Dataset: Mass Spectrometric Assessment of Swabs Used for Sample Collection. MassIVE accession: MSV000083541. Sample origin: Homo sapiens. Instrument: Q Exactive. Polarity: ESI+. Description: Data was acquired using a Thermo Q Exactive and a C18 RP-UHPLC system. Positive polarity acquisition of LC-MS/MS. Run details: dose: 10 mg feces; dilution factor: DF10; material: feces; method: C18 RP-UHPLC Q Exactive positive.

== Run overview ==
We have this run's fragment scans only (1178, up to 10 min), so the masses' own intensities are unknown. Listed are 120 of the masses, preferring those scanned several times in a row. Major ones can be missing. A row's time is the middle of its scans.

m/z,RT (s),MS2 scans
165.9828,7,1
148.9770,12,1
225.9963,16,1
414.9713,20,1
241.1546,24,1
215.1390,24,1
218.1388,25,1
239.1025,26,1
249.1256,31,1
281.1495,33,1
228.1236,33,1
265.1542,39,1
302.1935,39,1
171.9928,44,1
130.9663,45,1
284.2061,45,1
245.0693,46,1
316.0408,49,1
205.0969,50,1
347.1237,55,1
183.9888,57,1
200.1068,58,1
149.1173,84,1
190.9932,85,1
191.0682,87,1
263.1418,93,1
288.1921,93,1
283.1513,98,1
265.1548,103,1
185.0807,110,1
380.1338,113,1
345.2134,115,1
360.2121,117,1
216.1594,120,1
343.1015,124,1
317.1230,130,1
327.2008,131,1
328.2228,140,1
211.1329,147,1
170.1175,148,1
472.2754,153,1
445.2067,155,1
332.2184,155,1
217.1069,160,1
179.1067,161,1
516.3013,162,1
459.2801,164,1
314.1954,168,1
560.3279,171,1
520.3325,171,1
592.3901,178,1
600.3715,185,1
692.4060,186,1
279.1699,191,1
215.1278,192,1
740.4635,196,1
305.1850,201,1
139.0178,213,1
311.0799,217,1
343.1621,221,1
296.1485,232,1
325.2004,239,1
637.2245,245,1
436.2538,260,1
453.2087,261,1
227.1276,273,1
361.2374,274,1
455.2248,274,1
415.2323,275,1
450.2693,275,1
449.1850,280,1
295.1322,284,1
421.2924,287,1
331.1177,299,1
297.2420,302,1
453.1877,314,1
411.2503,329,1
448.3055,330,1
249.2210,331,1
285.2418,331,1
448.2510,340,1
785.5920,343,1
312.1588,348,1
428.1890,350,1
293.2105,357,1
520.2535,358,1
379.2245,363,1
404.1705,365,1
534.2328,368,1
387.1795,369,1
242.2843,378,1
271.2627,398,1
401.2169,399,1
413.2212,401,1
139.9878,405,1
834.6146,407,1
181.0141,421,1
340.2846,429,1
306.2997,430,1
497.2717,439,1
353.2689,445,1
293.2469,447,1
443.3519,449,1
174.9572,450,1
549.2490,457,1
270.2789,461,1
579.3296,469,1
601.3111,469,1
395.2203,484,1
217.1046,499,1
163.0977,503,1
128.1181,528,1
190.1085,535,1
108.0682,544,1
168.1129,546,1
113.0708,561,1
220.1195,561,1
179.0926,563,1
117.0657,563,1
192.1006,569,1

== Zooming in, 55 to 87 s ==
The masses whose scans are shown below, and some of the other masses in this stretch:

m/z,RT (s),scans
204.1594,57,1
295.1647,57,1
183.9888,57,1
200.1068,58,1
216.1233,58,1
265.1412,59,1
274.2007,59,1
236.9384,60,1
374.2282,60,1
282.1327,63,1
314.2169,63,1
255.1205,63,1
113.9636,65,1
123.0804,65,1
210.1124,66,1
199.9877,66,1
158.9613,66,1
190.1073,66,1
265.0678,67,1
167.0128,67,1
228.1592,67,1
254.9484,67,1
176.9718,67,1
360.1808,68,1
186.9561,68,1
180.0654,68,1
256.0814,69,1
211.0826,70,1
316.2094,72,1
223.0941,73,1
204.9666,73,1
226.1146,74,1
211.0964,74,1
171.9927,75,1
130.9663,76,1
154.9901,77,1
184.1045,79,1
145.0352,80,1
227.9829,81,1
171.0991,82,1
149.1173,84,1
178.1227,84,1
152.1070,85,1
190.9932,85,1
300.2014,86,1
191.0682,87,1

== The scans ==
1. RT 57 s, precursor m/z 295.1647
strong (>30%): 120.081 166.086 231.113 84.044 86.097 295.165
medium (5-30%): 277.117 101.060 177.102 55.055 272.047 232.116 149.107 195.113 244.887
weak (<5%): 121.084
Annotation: Best ion formula, uncertain: C15H23N2O4+. The call may need more than this one scan.
Annotated peaks: m/z 295.165 C15H23N2O4+ precursor; m/z 231.113 C13H15N2O2+; m/z 195.113 C10H15N2O2+ (loss of C5H8O2); m/z 177.102 C10H13N2O+ (loss of C5H10O3); m/z 166.086 C9H12NO2+ (loss of C6H11NO2); m/z 149.107 C9H13N2+ (loss of C6H10O4); m/z 120.081 C8H10N+ (loss of C7H13NO4); m/z 101.060 C5H9O2+ (loss of C10H14N2O2); m/z 86.097 C5H12N+; m/z 84.044 C4H6NO+; m/z 55.055 C4H7+

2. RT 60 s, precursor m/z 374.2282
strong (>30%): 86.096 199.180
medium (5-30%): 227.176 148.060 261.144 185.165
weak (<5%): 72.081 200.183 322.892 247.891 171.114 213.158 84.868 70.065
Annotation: [M+H]+ of C17H31N3O6; a weak lead is Ile-Ile-Glu, CCC(C)C(N)C(=O)NC(C(=O)NC(CCC(=O)O)C(=O)O)C(C)CC or something close to it.
Chance of each structure for C17H31N3O6 [M+H]+: Ile-Ile-Glu, CCC(C)C(N)C(=O)NC(C(=O)NC(CCC(=O)O)C(=O)O)C(C)CC (8%); Leu-Leu-Glu, CC(C)CC(N)C(=O)NC(CC(C)C)C(=O)NC(CCC(=O)O)C(=O)O (8%); Ile-Leu-Glu, CCC(C)C(N)C(=O)NC(CC(C)C)C(=O)NC(CCC(=O)O)C(=O)O (7%); Leu-Ile-Glu, CCC(C)C(NC(=O)C(N)CC(C)C)C(=O)NC(CCC(=O)O)C(=O)O (5%); other (72%)
Annotated peaks: m/z 261.144 C11H21N2O5+ (loss of C6H11NO); m/z 227.176 C12H23N2O2+ (loss of C5H9NO4); m/z 199.180 C11H23N2O+ (loss of C6H9NO5); m/z 185.165 C10H21N2O+ (loss of C7H11NO5); m/z 148.060 C5H10NO4+; m/z 86.096 C5H12N+; m/z 72.081 C4H10N+

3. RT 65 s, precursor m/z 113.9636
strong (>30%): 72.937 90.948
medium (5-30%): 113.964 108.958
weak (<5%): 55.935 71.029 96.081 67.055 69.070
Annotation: Reads as iron adduct ion (FeC2H4NO+).

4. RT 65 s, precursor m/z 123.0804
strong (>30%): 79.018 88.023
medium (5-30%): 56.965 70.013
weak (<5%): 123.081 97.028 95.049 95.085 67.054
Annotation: Ion C8H11O+, likely [M+H]+ of C8H10O; structure open. Much of the strong signal is not assigned to this ion.

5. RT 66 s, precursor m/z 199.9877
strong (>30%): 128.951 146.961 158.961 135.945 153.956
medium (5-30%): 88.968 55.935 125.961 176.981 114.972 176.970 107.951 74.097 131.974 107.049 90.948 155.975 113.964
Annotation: Reads as inorganic or metal-containing ion.

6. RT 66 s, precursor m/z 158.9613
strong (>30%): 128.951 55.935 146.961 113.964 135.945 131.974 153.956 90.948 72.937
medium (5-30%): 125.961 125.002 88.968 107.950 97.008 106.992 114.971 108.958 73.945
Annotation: Reads as salt cluster ion.

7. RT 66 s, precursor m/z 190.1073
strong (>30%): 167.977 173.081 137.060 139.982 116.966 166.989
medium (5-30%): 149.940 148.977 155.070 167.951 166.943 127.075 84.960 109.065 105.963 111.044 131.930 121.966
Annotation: Ion C8H16NO4+, likely [M+NH4]+ of C8H12O4; structure open. Much of the strong signal is not assigned to this ion.

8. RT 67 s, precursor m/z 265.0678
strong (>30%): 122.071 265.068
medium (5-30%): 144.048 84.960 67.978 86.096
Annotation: The ion is C11H14NaO6+. This ion alone may not settle the call.

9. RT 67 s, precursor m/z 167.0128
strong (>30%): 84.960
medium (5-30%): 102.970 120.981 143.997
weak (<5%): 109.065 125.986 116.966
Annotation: Reads as inorganic or metal-containing ion.

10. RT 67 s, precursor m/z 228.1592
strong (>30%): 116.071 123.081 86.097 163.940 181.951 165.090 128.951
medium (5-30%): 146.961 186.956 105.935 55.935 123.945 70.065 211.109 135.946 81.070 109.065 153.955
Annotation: Best ion formula, uncertain: C12H22NO3+.
Annotated peaks: m/z 165.090 C10H13O2+; m/z 123.081 C8H11O+ (loss of C4H11NO2); m/z 116.071 C5H10NO2+ (loss of C7H12O); m/z 109.065 C7H9O+ (loss of C5H13NO2); m/z 86.097 C5H12N+ (loss of C7H10O3); m/z 81.070 C6H9+ (loss of C6H13NO3); m/z 70.065 C4H8N+ (loss of C8H14O3)

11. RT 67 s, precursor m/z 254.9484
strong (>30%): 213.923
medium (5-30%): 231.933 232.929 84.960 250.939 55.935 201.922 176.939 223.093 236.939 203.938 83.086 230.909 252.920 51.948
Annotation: Reads as inorganic or metal-containing ion.

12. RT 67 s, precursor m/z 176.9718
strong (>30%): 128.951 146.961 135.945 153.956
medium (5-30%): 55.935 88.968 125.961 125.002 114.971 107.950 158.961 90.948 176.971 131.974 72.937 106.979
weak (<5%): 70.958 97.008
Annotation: Reads as inorganic or metal-containing ion.

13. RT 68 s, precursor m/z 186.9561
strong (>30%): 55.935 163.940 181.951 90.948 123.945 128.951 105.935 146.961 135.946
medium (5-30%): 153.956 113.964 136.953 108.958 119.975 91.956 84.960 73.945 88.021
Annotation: Reads as inorganic or metal-containing ion.

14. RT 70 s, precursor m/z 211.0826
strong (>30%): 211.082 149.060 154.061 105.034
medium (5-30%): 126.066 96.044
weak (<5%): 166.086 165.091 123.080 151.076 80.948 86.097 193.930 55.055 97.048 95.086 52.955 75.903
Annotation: Ion C8H11N4O3+, likely [M+H]+ of C8H10N4O3; structure open.
Chance of each structure for C8H10N4O3 [M+H]+: 1,3,7-trimethyluric acid, Cn1c(=O)c2c(nc(O)n2C)n(C)c1=O (40%); 1,7,9-trimethyl-3H-purine-2,6,8-trione, Cn1c(=O)[nH]c2c(c1=O)n(C)c(=O)n2C (12%); 1,3,9-trimethyluric acid, Cn1c(=O)c2[nH]c(=O)n(C)c2n(C)c1=O (10%); other (38%)
Annotated peaks: m/z 211.082 C8H11N4O3+ precursor; m/z 154.061 C6H8N3O2+ (loss of C2H3NO); m/z 126.066 C5H8N3O+ (loss of C3H3NO2); m/z 96.044 C5H6NO+ (loss of C3H5N3O2); m/z 55.055 C4H7+ (loss of C4H4N4O3)

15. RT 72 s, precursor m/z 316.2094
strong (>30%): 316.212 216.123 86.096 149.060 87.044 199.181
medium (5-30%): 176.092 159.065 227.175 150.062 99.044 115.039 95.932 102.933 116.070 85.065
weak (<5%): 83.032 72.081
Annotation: By mass alone: 115.039 C5H7O3+, 99.044 C5H7O2+, 87.044 C4H7O2+, 86.096 C5H12N+, 85.065 C5H9O+. Commonly read as 86.096 (leucine or isoleucine immonium), though other structures fit.

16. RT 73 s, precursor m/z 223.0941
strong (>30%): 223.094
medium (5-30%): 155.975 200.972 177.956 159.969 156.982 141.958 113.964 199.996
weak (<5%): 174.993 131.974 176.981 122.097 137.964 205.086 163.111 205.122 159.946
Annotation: Best ion formula, uncertain: C10H16NaO4+. This ion alone may not settle the call.

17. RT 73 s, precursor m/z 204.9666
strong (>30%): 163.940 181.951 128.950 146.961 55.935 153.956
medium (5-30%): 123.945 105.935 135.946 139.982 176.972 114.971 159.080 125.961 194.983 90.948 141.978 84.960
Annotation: Reads as inorganic or metal-containing ion.

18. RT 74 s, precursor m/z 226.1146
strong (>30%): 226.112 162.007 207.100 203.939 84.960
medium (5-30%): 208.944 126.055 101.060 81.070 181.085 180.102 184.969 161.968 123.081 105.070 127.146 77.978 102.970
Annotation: By mass alone: 101.060 C5H9O2+.

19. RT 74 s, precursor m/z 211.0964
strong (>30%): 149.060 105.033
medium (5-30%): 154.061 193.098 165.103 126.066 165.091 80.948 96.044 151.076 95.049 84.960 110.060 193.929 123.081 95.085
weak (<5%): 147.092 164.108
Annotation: Ion C11H15O4+, likely [M+H]+ of C11H14O4; structure open. This scan alone may not settle the call.
Chance of each structure for C11H14O4 [M+H]+: 2-(2-Hydroxyethoxy)ethyl benzoate, O=C(OCCOCCO)c1ccccc1 (22%); 3-(1,4-dioxaspiro[4.5]dec-7-en-7-yl)prop-2-enoic acid, O=C(O)C=CC1=CCCC2(C1)OCCO2 (5%); other (73%)
Annotated peaks: m/z 165.091 C10H13O2+ (loss of CH2O2); m/z 151.076 C9H11O2+ (loss of C2H4O2); m/z 149.060 C9H9O2+ (loss of C2H6O2); m/z 123.081 C8H11O+ (loss of C3H4O3); m/z 105.033 C7H5O+ (loss of C4H10O3); m/z 95.085 C7H11+ (loss of C4H4O4); m/z 95.049 C6H7O+ (loss of C5H8O3)

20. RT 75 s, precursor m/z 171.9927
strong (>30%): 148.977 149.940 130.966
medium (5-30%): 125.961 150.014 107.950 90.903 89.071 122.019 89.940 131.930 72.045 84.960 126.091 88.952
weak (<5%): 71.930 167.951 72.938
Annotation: Reads as inorganic or metal-containing ion.

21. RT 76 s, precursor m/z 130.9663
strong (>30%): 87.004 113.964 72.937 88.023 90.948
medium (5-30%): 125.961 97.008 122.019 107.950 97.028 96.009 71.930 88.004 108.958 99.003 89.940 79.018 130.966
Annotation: Reads as iron adduct ion (FeC2H5NO2+).

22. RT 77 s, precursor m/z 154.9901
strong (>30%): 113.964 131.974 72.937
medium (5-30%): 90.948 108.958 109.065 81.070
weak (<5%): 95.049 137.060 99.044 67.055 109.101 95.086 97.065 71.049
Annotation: Reads as inorganic or metal-containing ion.

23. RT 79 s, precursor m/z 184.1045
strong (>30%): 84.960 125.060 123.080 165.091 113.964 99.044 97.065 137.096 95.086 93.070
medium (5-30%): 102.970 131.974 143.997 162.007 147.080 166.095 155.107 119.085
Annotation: Best ion formula, uncertain: C10H15O3+. The selected precursor is its M+1 isotope peak.

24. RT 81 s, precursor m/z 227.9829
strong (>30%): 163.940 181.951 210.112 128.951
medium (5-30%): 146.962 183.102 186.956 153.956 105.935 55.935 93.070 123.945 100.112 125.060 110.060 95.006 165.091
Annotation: Reads as inorganic or metal-containing ion.

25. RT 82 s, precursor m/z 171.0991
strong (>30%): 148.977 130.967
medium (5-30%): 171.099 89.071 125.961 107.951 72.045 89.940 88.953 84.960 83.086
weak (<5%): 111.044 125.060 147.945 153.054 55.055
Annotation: The ion is C7H16NaO3+. This ion alone may not settle the call. Much of the strong signal is not assigned to this ion.

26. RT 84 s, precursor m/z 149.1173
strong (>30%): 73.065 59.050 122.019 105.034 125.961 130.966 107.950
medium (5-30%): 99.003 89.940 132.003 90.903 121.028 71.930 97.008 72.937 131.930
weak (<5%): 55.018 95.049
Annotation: Ion C7H17O3+, likely [M+H]+ of C7H16O3; structure open.

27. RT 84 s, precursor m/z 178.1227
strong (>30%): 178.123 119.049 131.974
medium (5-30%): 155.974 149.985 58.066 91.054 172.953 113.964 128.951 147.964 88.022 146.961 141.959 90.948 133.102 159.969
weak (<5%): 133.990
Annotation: The ion is C11H16NO+.

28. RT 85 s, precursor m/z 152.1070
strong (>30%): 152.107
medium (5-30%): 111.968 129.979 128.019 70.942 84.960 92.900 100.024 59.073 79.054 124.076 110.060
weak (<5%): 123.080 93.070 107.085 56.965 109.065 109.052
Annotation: The ion is C9H14NO+.

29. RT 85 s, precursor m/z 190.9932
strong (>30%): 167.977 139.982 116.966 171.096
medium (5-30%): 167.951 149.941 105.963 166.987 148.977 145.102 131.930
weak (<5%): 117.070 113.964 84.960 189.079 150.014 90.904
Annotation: Reads as inorganic or metal-containing ion.

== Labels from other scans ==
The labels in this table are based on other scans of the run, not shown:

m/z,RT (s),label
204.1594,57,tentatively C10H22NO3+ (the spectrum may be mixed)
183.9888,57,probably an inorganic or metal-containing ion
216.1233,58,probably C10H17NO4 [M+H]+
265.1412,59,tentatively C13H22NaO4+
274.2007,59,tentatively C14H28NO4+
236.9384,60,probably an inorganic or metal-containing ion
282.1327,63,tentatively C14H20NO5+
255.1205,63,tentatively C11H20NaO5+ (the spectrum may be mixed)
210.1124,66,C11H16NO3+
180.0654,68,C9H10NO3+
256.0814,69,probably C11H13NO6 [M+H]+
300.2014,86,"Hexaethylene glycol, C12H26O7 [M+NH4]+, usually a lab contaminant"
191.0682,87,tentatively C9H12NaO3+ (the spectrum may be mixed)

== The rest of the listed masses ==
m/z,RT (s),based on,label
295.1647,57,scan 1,tentatively C15H23N2O4+
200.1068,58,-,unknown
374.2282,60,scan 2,"tentatively Ile-Ile-Glu or an isomer, C17H31N3O6 [M+H]+"
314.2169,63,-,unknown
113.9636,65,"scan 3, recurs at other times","probably an iron adduct ion (perhaps background, or a peak's tail)"
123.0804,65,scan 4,probably C8H10O [M+H]+ (the spectrum may be mixed)
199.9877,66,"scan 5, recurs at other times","probably an inorganic or metal-containing ion (perhaps background, or a peak's tail)"
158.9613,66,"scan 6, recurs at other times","probably a salt cluster ion (perhaps background, or a peak's tail)"
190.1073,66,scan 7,probably C8H12O4 [M+NH4]+ (the spectrum may be mixed)
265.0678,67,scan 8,probably C11H14NaO6+
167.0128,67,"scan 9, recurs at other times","probably an inorganic or metal-containing ion (perhaps background, or a peak's tail)"
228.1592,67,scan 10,tentatively C12H22NO3+
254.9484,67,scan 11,probably an inorganic or metal-containing ion
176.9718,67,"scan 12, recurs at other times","probably an inorganic or metal-containing ion (perhaps background, or a peak's tail)"
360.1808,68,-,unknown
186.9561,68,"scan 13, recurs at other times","probably an inorganic or metal-containing ion (perhaps background, or a peak's tail)"
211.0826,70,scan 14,probably C8H10N4O3 [M+H]+
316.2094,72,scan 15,unknown
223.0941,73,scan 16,tentatively C10H16NaO4+
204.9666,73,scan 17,probably an inorganic or metal-containing ion
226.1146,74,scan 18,unknown
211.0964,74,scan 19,probably C11H14O4 [M+H]+
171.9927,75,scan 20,probably an inorganic or metal-containing ion
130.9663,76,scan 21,probably an iron adduct ion
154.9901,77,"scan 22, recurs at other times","probably an inorganic or metal-containing ion (perhaps background, or a peak's tail)"
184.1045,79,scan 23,perhaps an isotope peak of C10H15O3+
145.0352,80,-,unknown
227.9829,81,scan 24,probably an inorganic or metal-containing ion
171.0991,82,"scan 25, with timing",probably [M+Na]+ of the molecule that gives 149.1173 (C7H16O3)
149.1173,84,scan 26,probably C7H16O3 [M+H]+
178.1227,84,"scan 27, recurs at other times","probably C11H16NO+ (perhaps background, or a peak's tail)"
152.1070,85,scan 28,probably C9H14NO+
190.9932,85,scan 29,probably an inorganic or metal-containing ion

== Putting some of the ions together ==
- At 84 s, 2 masses probably come from one molecule, C7H16O3: 149.1173 [M+H]+ and 171.0991 [M+Na]+.